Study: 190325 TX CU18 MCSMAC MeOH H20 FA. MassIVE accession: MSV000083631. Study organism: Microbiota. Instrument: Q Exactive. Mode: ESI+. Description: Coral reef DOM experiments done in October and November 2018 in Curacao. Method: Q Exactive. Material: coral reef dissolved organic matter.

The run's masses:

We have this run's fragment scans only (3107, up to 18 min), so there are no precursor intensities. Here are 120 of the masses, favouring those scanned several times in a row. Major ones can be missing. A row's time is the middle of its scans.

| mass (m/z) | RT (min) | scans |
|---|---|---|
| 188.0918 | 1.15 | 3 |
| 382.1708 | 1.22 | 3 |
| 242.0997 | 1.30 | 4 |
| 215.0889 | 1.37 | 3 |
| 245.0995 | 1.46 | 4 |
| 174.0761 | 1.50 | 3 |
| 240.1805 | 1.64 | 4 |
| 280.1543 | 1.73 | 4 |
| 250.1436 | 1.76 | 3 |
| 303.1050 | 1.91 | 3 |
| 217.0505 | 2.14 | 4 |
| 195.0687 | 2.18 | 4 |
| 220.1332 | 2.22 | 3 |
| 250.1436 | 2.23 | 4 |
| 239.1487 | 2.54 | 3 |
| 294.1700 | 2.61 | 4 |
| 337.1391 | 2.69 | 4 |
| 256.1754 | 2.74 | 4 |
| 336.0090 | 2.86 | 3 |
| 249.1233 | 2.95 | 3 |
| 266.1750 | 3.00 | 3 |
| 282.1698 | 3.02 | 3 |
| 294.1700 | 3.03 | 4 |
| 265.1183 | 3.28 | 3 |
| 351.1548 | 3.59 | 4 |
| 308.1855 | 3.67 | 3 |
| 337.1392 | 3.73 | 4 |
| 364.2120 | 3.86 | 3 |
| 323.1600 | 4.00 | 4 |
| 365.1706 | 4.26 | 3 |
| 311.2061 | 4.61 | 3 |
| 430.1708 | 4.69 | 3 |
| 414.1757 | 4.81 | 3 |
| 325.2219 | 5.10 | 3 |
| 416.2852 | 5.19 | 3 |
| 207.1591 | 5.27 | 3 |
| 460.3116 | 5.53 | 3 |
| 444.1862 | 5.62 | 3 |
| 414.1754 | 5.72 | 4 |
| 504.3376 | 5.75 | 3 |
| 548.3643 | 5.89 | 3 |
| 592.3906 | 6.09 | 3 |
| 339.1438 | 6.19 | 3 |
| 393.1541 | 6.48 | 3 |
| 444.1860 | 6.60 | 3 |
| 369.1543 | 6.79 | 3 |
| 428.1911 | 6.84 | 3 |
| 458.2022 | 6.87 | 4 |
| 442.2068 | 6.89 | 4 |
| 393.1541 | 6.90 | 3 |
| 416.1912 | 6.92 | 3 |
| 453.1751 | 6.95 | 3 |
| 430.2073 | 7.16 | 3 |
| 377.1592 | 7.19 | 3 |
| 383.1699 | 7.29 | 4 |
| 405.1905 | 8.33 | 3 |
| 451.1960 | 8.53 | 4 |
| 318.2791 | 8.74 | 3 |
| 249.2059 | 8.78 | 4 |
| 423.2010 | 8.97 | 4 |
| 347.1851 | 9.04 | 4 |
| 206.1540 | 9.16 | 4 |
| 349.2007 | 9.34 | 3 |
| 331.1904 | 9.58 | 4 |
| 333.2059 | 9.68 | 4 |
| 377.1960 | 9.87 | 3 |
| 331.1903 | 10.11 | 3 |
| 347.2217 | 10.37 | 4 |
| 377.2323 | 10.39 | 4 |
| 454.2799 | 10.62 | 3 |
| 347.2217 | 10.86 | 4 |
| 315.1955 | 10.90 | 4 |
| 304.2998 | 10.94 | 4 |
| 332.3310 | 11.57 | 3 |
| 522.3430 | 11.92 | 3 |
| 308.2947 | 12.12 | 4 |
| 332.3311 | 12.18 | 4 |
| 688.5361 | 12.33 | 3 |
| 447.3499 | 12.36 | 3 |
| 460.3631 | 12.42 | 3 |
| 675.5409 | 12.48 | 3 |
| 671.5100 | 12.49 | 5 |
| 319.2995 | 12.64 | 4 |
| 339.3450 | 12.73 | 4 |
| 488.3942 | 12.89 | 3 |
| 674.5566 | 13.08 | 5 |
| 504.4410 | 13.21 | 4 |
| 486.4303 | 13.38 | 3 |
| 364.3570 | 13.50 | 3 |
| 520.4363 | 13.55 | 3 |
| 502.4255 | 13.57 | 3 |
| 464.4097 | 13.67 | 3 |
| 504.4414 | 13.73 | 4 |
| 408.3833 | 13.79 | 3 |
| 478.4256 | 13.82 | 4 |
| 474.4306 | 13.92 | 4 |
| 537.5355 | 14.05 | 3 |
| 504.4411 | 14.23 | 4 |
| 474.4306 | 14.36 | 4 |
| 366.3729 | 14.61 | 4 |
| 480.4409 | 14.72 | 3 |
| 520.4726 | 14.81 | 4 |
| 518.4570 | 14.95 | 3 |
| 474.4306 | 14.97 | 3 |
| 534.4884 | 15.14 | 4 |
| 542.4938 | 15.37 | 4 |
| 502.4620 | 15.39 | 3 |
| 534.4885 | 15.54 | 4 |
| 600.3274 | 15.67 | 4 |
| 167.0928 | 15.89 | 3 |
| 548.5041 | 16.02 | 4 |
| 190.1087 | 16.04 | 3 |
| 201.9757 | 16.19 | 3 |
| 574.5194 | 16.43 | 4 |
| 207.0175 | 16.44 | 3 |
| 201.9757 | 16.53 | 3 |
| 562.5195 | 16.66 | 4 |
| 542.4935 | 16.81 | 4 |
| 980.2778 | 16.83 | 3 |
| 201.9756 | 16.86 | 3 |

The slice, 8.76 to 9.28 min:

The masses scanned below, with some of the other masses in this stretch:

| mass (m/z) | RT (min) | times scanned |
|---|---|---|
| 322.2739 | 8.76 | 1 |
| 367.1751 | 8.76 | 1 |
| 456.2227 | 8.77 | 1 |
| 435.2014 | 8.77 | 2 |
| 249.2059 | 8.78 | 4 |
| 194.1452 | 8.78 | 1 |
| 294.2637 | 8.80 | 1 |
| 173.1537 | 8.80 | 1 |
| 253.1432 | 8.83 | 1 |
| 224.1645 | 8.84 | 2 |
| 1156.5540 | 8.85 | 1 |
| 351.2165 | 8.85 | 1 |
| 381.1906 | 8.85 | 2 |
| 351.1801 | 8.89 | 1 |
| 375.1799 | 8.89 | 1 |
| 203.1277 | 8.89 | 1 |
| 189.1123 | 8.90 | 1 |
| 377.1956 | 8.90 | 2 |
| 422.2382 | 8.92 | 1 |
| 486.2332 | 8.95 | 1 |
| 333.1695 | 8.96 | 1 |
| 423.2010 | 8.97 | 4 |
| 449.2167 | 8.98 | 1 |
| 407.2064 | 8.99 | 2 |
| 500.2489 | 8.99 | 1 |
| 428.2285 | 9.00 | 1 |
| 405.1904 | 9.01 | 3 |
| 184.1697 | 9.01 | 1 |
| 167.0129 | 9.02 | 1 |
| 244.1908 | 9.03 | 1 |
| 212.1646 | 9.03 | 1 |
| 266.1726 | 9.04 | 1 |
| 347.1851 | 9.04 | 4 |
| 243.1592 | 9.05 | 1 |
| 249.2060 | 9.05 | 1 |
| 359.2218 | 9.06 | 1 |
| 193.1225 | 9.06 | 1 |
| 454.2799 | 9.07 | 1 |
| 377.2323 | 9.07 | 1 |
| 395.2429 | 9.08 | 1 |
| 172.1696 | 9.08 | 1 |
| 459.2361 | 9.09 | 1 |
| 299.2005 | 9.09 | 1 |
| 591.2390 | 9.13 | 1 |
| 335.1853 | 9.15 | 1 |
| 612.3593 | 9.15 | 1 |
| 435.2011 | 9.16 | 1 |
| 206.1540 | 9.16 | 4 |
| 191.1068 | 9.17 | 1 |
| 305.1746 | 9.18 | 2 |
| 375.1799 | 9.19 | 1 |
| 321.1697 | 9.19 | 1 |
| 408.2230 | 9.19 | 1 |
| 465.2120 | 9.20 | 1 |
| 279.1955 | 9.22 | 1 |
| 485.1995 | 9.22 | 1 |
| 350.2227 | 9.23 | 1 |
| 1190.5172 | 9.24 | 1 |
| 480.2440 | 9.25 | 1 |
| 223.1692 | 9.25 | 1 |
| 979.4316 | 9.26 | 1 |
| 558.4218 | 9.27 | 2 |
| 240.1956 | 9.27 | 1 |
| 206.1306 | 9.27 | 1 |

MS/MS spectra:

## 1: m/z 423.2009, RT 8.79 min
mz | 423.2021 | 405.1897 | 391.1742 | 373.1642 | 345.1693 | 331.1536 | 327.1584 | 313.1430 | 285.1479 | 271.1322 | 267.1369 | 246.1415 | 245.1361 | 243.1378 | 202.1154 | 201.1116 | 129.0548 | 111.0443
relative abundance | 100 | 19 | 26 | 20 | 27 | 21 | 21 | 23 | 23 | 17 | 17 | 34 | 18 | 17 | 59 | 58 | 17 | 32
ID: Best ion formula, uncertain: C22H31O8+.

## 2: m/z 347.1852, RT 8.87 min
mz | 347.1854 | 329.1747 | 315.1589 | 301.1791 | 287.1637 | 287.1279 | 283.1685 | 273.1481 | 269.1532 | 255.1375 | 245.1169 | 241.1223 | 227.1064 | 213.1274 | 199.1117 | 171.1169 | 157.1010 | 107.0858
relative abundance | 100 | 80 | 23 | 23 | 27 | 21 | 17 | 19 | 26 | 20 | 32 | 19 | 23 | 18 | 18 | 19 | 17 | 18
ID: The ion is C20H27O5+. Estimated probability 1.00.
Annotated peaks: 107.0858 C8H11+; 157.1010 C12H13+; 171.1169 C13H15+; 199.1117 C14H15O+; 213.1274 C15H17O+; 227.1064 C15H15O2+; 241.1223 C16H17O2+; 245.1169 C15H17O3+; 287.1279 C17H19O4+; 315.1589 C19H23O4+; 329.1747 C20H25O4+; 347.1854 precursor

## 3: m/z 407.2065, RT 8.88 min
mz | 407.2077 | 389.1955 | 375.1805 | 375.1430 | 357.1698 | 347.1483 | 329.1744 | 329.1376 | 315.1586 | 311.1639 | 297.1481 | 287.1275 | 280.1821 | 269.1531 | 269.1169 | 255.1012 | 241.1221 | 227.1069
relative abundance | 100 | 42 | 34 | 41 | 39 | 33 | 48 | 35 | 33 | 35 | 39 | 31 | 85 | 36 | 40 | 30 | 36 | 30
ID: Ion C22H31O7+, likely [M+H]+ of C22H30O7; structure open. Estimated probability 0.93.
Annotated peaks: 227.1069 C15H15O2+; 241.1221 C16H17O2+; 280.1821 C20H24O+•; 287.1275 C17H19O4+; 357.1698 C21H25O5+; 375.1805 C21H27O6+; 407.2077 precursor

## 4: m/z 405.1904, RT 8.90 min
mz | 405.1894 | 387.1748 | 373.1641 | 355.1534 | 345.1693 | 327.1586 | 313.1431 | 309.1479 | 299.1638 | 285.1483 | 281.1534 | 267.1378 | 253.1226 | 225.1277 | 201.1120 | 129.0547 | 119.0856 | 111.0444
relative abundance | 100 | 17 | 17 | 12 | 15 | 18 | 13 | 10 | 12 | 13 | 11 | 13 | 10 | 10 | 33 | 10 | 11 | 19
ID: Best ion formula, uncertain: C22H29O7+. Estimated probability 0.52.
Annotated peaks: 111.0444 C6H7O2+; 119.0856 C9H11+; 129.0547 C6H9O3+; 201.1120 C10H17O4+; 225.1277 C16H17O+; 253.1226 C17H17O2+; 267.1378 C18H19O2+; 281.1534 C19H21O2+; 285.1483 C18H21O3+; 405.1894 precursor

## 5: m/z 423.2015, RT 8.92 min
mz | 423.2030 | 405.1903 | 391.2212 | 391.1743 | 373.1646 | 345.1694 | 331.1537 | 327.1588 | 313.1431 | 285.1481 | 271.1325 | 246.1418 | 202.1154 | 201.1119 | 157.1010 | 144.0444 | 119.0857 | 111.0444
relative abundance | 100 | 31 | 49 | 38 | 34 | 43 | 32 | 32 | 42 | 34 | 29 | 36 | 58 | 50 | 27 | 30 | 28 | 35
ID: Best ion formula, uncertain: C22H31O8+. Estimated probability 0.84.
Annotated peaks: 111.0444 C6H7O2+; 119.0857 C9H11+; 157.1010 C12H13+; 201.1119 C10H17O4+; 246.1418 C19H18+•; 345.1694 C20H25O5+; 373.1646 C21H25O6+; 423.2030 precursor

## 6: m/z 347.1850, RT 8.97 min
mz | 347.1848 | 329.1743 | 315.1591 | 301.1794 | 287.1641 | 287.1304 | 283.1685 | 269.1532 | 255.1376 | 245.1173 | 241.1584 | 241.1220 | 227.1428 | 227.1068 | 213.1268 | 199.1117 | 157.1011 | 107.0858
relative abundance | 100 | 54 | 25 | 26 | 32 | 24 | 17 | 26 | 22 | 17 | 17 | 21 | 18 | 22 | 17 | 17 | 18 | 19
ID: The ion is C20H27O5+. Estimated probability 1.00.
Annotated peaks: 107.0858 C8H11+; 157.1011 C12H13+; 199.1117 C14H15O+; 227.1068 C15H15O2+; 227.1428 C16H19O+; 241.1220 C16H17O2+; 241.1584 C17H21O+; 245.1173 C15H17O3+; 255.1376 C17H19O2+; 287.1641 C18H23O3+; 315.1591 C19H23O4+; 347.1848 precursor

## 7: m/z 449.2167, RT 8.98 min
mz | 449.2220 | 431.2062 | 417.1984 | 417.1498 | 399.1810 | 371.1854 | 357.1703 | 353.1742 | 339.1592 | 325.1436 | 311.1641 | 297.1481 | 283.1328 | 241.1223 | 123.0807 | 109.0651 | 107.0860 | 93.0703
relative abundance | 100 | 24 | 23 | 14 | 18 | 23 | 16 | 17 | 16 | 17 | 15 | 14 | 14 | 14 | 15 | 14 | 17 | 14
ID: The ion is C24H33O8+. Estimated probability 0.99.
Annotated peaks: 93.0703 C7H9+; 107.0860 C8H11+; 109.0651 C7H9O+; 123.0807 C8H11O+; 241.1223 C16H17O2+; 283.1328 C18H19O3+; 311.1641 C20H23O3+; 339.1592 C21H23O4+; 357.1703 C21H25O5+; 371.1854 C22H27O5+; 399.1810 C23H27O6+; 431.2062 C24H31O7+; 449.2220 precursor

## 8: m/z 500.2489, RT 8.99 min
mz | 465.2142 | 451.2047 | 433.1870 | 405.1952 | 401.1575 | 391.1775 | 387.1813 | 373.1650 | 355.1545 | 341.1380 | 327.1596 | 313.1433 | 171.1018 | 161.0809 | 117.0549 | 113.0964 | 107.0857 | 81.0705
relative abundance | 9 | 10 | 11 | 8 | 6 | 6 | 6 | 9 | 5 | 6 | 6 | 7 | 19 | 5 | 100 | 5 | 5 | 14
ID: Best ion formula, uncertain: C24H38NO10+. Estimated probability 0.54.
Annotated peaks: 81.0705 C6H9+; 107.0857 C8H11+; 113.0964 C7H13O+; 117.0549 C5H9O3+; 161.0809 C7H13O4+; 171.1018 C9H15O3+; 355.1545 C21H23O5+; 373.1650 C21H25O6+; 387.1813 C22H27O6+; 433.1870 C23H29O8+; 465.2142 C24H33O9+

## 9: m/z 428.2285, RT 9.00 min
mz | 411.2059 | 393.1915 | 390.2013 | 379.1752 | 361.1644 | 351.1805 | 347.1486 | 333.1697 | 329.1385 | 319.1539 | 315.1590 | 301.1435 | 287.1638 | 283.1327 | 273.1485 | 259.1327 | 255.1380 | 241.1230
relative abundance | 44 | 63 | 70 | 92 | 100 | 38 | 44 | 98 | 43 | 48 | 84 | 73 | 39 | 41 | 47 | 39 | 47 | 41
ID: Ion C21H34NO8+, likely [M+NH4]+ of C21H30O8; structure open. Estimated probability 0.95.
Annotated peaks: 283.1327 C18H19O3+; 301.1435 C18H21O4+; 315.1590 C19H23O4+; 319.1539 C18H23O5+; 329.1385 C19H21O5+; 333.1697 C19H25O5+; 351.1805 C19H27O6+; 361.1644 C20H25O6+; 379.1752 C20H27O7+; 393.1915 C21H29O7+

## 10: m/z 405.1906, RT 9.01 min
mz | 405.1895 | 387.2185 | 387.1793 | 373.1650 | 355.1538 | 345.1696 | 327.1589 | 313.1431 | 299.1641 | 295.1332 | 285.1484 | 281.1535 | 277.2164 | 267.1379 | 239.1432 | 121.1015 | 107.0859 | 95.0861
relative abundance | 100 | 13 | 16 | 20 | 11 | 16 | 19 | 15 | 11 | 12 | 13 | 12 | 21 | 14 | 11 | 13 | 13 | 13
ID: The ion is C22H29O7+. Estimated probability 1.00.
Annotated peaks: 95.0861 C7H11+; 107.0859 C8H11+; 121.1015 C9H13+; 239.1432 C17H19O+; 267.1379 C18H19O2+; 281.1535 C19H21O2+; 285.1484 C18H21O3+; 295.1332 C19H19O3+; 299.1641 C19H23O3+; 327.1589 C20H23O4+; 345.1696 C20H25O5+; 355.1538 C21H23O5+; 373.1650 C21H25O6+; 405.1895 precursor

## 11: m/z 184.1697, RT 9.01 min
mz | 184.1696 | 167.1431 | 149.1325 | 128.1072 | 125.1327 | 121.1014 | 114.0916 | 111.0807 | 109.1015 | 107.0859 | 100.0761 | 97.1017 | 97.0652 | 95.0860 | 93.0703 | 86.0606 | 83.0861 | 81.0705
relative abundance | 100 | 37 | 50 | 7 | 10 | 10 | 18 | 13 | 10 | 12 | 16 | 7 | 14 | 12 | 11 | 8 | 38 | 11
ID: The ion is C11H22NO+. Estimated probability 1.00.
Annotated peaks: 81.0705 C6H9+; 83.0861 C6H11+; 86.0606 C4H8NO+; 93.0703 C7H9+; 95.0860 C7H11+; 97.0652 C6H9O+; 97.1017 C7H13+; 100.0761 C5H10NO+; 107.0859 C8H11+; 109.1015 C8H13+; 111.0807 C7H11O+; 114.0916 C6H12NO+; 121.1014 C9H13+; 125.1327 C9H17+; 128.1072 C7H14NO+; 149.1325 C11H17+; 167.1431 C11H19O+; 184.1696 precursor

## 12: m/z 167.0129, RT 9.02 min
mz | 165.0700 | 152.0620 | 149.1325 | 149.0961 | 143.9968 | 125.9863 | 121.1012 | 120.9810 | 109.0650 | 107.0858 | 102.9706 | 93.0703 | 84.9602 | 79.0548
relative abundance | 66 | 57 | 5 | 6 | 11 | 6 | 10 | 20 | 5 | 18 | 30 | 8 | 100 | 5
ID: Not annotated.

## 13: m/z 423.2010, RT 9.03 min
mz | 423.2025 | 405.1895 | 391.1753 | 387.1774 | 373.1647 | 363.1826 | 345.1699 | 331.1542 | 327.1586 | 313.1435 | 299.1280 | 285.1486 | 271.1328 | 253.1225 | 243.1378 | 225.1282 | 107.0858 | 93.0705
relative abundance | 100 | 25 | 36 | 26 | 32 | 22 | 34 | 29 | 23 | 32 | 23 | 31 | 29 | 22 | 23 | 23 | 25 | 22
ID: Ion C22H31O8+, likely [M+H]+ of C22H30O8; structure open. Estimated probability 0.83.
Annotated peaks: 93.0705 C7H9+; 107.0858 C8H11+; 225.1282 C16H17O+; 243.1378 C16H19O2+; 271.1328 C17H19O3+; 285.1486 C18H21O3+; 313.1435 C19H21O4+; 331.1542 C19H23O5+; 345.1699 C20H25O5+; 373.1647 C21H25O6+; 391.1753 C21H27O7+; 423.2025 precursor

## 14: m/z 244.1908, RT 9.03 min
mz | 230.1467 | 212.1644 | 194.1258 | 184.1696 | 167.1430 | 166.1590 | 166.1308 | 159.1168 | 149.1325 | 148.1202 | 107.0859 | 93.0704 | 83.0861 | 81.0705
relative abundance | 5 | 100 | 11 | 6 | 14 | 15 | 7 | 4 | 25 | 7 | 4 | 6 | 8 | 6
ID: Ion C13H26NO3+, likely [M+H]+ of C13H25NO3; structure open. Estimated probability 0.99. Class: Fatty Acyls.
Annotated peaks: 81.0705 C6H9+; 83.0861 C6H11+; 93.0704 C7H9+; 107.0859 C8H11+; 149.1325 C11H17+; 159.1168 C12H15+; 166.1590 C11H20N+; 167.1430 C11H19O+; 184.1696 C11H22NO+; 212.1644 C12H22NO2+

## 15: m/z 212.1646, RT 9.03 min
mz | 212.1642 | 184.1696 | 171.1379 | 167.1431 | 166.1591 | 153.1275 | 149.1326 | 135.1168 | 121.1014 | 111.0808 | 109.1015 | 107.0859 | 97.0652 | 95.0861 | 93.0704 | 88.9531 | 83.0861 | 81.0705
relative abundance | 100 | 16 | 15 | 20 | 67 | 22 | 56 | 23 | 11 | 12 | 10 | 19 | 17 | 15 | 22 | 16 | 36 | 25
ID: The ion is C12H22NO2+. Estimated probability 1.00.
Annotated peaks: 81.0705 C6H9+; 83.0861 C6H11+; 93.0704 C7H9+; 95.0861 C7H11+; 97.0652 C6H9O+; 107.0859 C8H11+; 109.1015 C8H13+; 111.0808 C7H11O+; 121.1014 C9H13+; 135.1168 C10H15+; 149.1326 C11H17+; 153.1275 C10H17O+; 166.1591 C11H20N+; 167.1431 C11H19O+; 171.1379 C10H19O2+; 184.1696 C11H22NO+; 212.1642 precursor

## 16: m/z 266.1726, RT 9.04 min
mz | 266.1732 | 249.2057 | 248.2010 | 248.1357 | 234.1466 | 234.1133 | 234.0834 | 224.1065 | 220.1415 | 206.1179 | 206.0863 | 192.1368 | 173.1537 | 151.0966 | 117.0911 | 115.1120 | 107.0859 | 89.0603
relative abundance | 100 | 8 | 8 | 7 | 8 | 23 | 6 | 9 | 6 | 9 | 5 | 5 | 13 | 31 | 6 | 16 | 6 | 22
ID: Appears at about the same time as scan 14, and the two masses fit one molecule, C13H25NO3, as [M+H]+ there and [M+Na]+ here. The ion is then C13H25NNaO3+.
Annotated peaks: 107.0859 C8H11+; 115.1120 C7H15O+; 117.0911 C6H13O2+; 173.1537 C10H21O2+; 192.1368 C10H19NNaO+; 234.1466 C12H21NNaO2+; 266.1732 precursor

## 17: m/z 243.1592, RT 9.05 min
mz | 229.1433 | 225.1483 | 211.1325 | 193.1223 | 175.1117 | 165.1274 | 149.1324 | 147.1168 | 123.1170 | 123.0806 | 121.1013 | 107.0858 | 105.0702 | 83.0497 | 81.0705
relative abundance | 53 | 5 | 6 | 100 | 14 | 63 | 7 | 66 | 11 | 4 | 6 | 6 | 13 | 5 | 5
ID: A weak lead: FA 12:2;O2 methyl ester, C13H22O4, [M+H]+. Estimated probability 0.53.
Annotated peaks: 81.0705 C6H9+; 83.0497 C5H7O+; 105.0702 C8H9+; 107.0858 C8H11+; 121.1013 C9H13+; 123.0806 C8H11O+; 123.1170 C9H15+; 147.1168 C11H15+; 149.1324 C11H17+; 165.1274 C11H17O+; 175.1117 C12H15O+; 193.1223 C12H17O2+; 211.1325 C12H19O3+; 225.1483 C13H21O3+; 229.1433 C12H21O4+

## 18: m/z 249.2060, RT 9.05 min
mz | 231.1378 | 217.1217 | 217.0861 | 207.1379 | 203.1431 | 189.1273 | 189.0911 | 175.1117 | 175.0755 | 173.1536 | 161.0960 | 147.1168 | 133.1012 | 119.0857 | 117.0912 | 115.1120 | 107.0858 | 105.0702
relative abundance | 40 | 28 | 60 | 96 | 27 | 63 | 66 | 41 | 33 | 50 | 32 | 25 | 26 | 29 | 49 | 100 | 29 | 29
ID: Best ion formula, uncertain: C13H29O4+. This spectrum alone may not be enough to confirm it.

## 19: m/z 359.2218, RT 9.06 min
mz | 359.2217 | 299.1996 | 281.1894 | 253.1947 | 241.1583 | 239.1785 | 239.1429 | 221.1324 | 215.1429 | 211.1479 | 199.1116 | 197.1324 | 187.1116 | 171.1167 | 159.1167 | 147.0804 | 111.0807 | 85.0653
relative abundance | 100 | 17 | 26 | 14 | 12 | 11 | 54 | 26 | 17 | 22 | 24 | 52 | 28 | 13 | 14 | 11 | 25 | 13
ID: The ion is C22H31O4+. Estimated probability 1.00.
Annotated peaks: 85.0653 C5H9O+; 111.0807 C7H11O+; 147.0804 C10H11O+; 159.1167 C12H15+; 171.1167 C13H15+; 187.1116 C13H15O+; 197.1324 C15H17+; 199.1116 C14H15O+; 211.1479 C16H19+; 215.1429 C15H19O+; 239.1429 C17H19O+; 241.1583 C17H21O+; 253.1947 C19H25+; 359.2217 precursor

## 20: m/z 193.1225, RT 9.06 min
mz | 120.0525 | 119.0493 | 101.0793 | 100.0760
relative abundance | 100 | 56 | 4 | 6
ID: The ion is C12H17O2+.

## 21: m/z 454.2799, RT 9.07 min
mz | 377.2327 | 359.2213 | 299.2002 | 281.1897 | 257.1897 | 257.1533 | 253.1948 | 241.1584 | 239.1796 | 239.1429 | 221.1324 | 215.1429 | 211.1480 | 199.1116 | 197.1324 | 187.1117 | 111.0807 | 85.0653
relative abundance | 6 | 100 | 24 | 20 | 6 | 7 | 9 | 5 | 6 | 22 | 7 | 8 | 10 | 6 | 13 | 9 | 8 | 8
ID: Ion C24H40NO7+, likely [M+NH4]+ of C24H36O7; structure open.

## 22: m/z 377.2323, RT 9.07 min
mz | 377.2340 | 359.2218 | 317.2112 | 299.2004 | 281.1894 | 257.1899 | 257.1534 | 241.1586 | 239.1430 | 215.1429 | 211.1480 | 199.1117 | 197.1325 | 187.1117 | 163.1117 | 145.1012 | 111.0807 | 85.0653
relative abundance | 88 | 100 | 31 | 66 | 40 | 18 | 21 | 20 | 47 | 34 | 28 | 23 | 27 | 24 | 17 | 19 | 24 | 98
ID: The ion is C22H33O5+. Estimated probability 1.00.
Annotated peaks: 85.0653 C5H9O+; 111.0807 C7H11O+; 145.1012 C11H13+; 163.1117 C11H15O+; 187.1117 C13H15O+; 197.1325 C15H17+; 199.1117 C14H15O+; 211.1480 C16H19+; 215.1429 C15H19O+; 241.1586 C17H21O+; 257.1534 C17H21O2+; 257.1899 C18H25O+; 299.2004 C20H27O2+; 317.2112 C20H29O3+; 359.2218 C22H31O4+; 377.2340 precursor

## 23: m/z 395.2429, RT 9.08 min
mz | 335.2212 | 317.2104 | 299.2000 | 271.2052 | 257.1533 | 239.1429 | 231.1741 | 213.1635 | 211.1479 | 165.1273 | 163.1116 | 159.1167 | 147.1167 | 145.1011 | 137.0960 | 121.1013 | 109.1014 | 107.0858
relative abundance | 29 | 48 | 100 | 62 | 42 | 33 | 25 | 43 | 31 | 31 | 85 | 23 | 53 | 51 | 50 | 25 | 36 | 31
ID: Ion C22H35O6+, likely [M+H]+ of C22H34O6; structure open. Estimated probability 0.92.
Annotated peaks: 107.0858 C8H11+; 109.1014 C8H13+; 121.1013 C9H13+; 137.0960 C9H13O+; 145.1011 C11H13+; 147.1167 C11H15+; 159.1167 C12H15+; 163.1116 C11H15O+; 165.1273 C11H17O+; 211.1479 C16H19+; 213.1635 C16H21+; 231.1741 C16H23O+

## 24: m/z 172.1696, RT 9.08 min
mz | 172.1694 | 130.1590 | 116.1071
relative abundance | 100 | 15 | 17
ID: Ion C10H22NO+, likely [M+H]+ of C10H21NO; structure open. Estimated probability 0.99. Class: Carboxylic acids and derivatives.
Possible structures for C10H21NO [M+H]+ (probability): N,N-Dibutylacetamide, CCCCN(CCCC)C(C)=O, p=39%; something else, p=61%
Annotated peaks: 116.1071 C6H14NO+; 130.1590 C8H20N+; 172.1694 precursor

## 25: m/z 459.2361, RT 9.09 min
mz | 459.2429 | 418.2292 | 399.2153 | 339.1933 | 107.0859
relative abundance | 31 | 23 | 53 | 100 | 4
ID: Appears at about the same time as scan 21, and the two masses fit one molecule, C24H36O7, as [M+NH4]+ there and [M+Na]+ here. The ion is then C24H36NaO7+.
Possible structures for C24H36O7 [M+Na]+ (probability): C=C1CC2OC3C4C(CC(C)C(OC(C)=O)C24)C(C)COC3(C)C(OC(C)=O)CC1O, p=8%; CC(=O)OC1(C)CCC(=O)C(C)=CC2OC1C1C(C(C)C)C(O)CC(C)(OC(C)=O)C21 (in silico), p=3%; hirsutalin K, C=C1CC2(O)OC(C3C(C(C)C)CCC(C)(OC(C)=O)C32)C(C)(OC(C)=O)CCC1=O, p=3%; something else, p=86%
Annotated peaks: 107.0859 C8H11+; 339.1933 C20H28NaO3+; 399.2153 C22H32NaO5+

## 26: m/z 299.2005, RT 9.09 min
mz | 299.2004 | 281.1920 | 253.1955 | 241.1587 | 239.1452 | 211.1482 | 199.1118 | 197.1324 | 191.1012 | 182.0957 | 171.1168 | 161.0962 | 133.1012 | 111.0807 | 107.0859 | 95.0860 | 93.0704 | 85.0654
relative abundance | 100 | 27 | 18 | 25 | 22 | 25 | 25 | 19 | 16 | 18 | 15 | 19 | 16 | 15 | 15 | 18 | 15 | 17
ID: The ion is C20H27O2+. Estimated probability 1.00.
Annotated peaks: 85.0654 C5H9O+; 93.0704 C7H9+; 95.0860 C7H11+; 107.0859 C8H11+; 111.0807 C7H11O+; 133.1012 C10H13+; 161.0962 C11H13O+; 171.1168 C13H15+; 197.1324 C15H17+; 199.1118 C14H15O+; 211.1482 C16H19+; 241.1587 C17H21O+; 253.1955 C19H25+; 299.2004 precursor

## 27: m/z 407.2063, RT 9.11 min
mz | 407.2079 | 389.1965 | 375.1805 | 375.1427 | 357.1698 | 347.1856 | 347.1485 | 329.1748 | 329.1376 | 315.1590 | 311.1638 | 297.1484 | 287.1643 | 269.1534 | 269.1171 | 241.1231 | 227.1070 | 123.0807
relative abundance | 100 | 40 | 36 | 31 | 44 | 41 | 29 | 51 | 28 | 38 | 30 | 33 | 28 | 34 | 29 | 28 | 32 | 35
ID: Ion C22H31O7+, likely [M+H]+ of C22H30O7; structure open. Estimated probability 0.83.
Annotated peaks: 123.0807 C8H11O+; 227.1070 C15H15O2+; 241.1231 C16H17O2+; 269.1534 C18H21O2+; 287.1643 C18H23O3+; 297.1484 C19H21O3+; 315.1590 C19H23O4+; 329.1748 C20H25O4+; 347.1856 C20H27O5+; 357.1698 C21H25O5+; 375.1805 C21H27O6+; 389.1965 C22H29O6+; 407.2079 precursor

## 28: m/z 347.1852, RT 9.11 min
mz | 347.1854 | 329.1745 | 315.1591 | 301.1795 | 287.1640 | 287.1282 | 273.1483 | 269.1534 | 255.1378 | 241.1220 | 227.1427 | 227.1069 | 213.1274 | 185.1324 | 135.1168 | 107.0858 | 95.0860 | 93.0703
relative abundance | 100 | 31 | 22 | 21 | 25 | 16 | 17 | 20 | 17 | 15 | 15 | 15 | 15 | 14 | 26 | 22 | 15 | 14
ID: The ion is C20H27O5+. Estimated probability 1.00.
Annotated peaks: 93.0703 C7H9+; 95.0860 C7H11+; 107.0858 C8H11+; 135.1168 C10H15+; 185.1324 C14H17+; 213.1274 C15H17O+; 227.1069 C15H15O2+; 227.1427 C16H19O+; 241.1220 C16H17O2+; 255.1378 C17H19O2+; 269.1534 C18H21O2+; 273.1483 C17H21O3+; 287.1282 C17H19O4+; 287.1640 C18H23O3+; 301.1795 C19H25O3+; 315.1591 C19H23O4+; 347.1854 precursor

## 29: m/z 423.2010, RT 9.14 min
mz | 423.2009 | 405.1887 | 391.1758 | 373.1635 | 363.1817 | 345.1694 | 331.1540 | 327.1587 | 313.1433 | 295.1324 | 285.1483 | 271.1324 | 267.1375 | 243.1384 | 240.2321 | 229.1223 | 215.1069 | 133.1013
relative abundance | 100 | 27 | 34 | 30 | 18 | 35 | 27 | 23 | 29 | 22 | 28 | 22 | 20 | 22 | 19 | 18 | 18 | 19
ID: Ion C22H31O8+, likely [M+H]+ of C22H30O8; structure open. Estimated probability 0.87.
Annotated peaks: 133.1013 C10H13+; 215.1069 C14H15O2+; 229.1223 C15H17O2+; 243.1384 C16H19O2+; 285.1483 C18H21O3+; 313.1433 C19H21O4+; 331.1540 C19H23O5+; 345.1694 C20H25O5+; 363.1817 C20H27O6+; 391.1758 C21H27O7+; 423.2009 precursor

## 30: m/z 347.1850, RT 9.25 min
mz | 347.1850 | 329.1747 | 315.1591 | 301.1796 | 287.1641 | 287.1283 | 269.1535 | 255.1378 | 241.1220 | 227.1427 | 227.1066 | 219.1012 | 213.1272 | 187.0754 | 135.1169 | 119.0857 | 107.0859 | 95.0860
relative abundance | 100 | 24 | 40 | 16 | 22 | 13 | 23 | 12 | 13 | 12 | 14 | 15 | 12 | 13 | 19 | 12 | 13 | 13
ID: The ion is C20H27O5+. Estimated probability 1.00.
Annotated peaks: 95.0860 C7H11+; 107.0859 C8H11+; 119.0857 C9H11+; 135.1169 C10H15+; 187.0754 C12H11O2+; 213.1272 C15H17O+; 219.1012 C13H15O3+; 227.1066 C15H15O2+; 227.1427 C16H19O+; 241.1220 C16H17O2+; 255.1378 C17H19O2+; 269.1535 C18H21O2+; 287.1283 C17H19O4+; 287.1641 C18H23O3+; 301.1796 C19H25O3+; 315.1591 C19H23O4+; 329.1747 C20H25O4+; 347.1850 precursor

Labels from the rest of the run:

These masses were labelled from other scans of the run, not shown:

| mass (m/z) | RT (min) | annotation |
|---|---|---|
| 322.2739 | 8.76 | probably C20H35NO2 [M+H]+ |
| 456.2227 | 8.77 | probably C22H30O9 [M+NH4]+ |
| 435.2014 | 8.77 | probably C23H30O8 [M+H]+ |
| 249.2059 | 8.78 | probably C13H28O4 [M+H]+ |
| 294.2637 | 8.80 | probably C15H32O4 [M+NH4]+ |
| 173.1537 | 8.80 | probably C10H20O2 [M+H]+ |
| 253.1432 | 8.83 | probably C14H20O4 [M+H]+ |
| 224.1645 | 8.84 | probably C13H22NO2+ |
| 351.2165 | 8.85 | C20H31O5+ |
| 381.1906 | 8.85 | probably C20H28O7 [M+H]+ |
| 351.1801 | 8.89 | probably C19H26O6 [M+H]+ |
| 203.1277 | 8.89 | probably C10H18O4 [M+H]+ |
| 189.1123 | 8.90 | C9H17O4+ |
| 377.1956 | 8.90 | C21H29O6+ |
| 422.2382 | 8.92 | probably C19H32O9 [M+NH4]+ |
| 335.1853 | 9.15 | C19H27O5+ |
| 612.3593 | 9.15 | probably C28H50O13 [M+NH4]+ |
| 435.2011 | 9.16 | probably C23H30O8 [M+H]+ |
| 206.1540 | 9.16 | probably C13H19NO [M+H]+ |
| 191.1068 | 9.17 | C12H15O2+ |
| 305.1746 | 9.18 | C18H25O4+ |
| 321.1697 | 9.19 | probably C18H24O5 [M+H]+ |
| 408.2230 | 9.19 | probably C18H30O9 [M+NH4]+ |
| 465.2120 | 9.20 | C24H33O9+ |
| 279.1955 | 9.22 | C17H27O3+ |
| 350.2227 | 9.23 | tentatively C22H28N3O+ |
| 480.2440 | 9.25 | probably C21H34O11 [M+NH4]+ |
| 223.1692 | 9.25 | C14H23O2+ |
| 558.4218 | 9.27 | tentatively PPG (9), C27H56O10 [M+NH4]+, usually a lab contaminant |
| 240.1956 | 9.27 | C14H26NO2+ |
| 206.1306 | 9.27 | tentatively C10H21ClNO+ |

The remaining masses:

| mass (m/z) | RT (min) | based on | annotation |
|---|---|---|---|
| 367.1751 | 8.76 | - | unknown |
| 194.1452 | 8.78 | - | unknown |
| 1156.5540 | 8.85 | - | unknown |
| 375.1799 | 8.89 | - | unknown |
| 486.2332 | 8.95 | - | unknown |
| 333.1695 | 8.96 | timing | probably [M+H-H2O]+ of the molecule that gives 351.1801 (C19H26O6) |
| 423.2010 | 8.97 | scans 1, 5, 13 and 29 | probably C22H30O8 [M+H]+ |
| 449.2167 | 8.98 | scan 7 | C24H33O8+ |
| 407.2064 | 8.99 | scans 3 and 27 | probably C22H30O7 [M+H]+ |
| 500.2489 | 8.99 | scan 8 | tentatively C24H38NO10+ |
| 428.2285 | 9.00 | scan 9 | probably C21H30O8 [M+NH4]+ |
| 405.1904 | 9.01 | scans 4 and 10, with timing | probably [M+H-H2O]+ of the molecule that gives 423.2010 (C22H30O8) |
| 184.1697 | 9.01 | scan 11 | C11H22NO+ |
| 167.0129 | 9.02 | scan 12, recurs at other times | unknown (perhaps background, or a peak's tail) |
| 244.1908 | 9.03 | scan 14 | probably C13H25NO3 [M+H]+ |
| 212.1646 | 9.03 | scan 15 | C12H22NO2+ |
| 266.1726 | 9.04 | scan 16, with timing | probably [M+Na]+ of the molecule that gives 244.1908 (C13H25NO3) |
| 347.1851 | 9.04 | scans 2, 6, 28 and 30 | C20H27O5+ |
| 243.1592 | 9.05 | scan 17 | tentatively FA 12:2;O2 methyl ester, C13H22O4 [M+H]+ |
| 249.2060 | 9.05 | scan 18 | tentatively C13H29O4+ |
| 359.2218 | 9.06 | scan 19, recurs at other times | C22H31O4+ (perhaps background, or a peak's tail) |
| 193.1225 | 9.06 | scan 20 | probably C12H17O2+ |
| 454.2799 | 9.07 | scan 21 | probably C24H36O7 [M+NH4]+ |
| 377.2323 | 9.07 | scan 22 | C22H33O5+ |
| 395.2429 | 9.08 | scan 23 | probably C22H34O6 [M+H]+ |
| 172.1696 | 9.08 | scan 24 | probably C10H21NO [M+H]+ |
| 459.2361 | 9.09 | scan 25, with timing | probably [M+Na]+ of the molecule that gives 454.2799 (C24H36O7) |
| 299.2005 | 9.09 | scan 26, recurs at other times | C20H27O2+ (perhaps background, or a peak's tail) |
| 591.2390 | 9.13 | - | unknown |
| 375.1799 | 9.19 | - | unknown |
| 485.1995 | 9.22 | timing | probably [M+Na]+ of the molecule that gives 480.2440 (C21H34O11) |
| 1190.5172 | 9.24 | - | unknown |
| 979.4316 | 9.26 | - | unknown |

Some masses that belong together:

- At 8.89 min, 2 masses probably come from one molecule, C19H26O6: 351.1801 [M+H]+ and 333.1695 [M+H-H2O]+.
- At 8.97 min, 2 masses probably come from one molecule, C22H30O8: 423.2010 [M+H]+ and 405.1904 [M+H-H2O]+.
- At 9.03 min, 2 masses probably come from one molecule, C13H25NO3: 244.1908 [M+H]+ and 266.1726 [M+Na]+.
- At 9.07 min, 2 masses probably come from one molecule, C24H36O7: 454.2799 [M+NH4]+ and 459.2361 [M+Na]+.
- At 9.25 min, 2 masses probably come from one molecule, C21H34O11: 480.2440 [M+NH4]+ and 485.1995 [M+Na]+.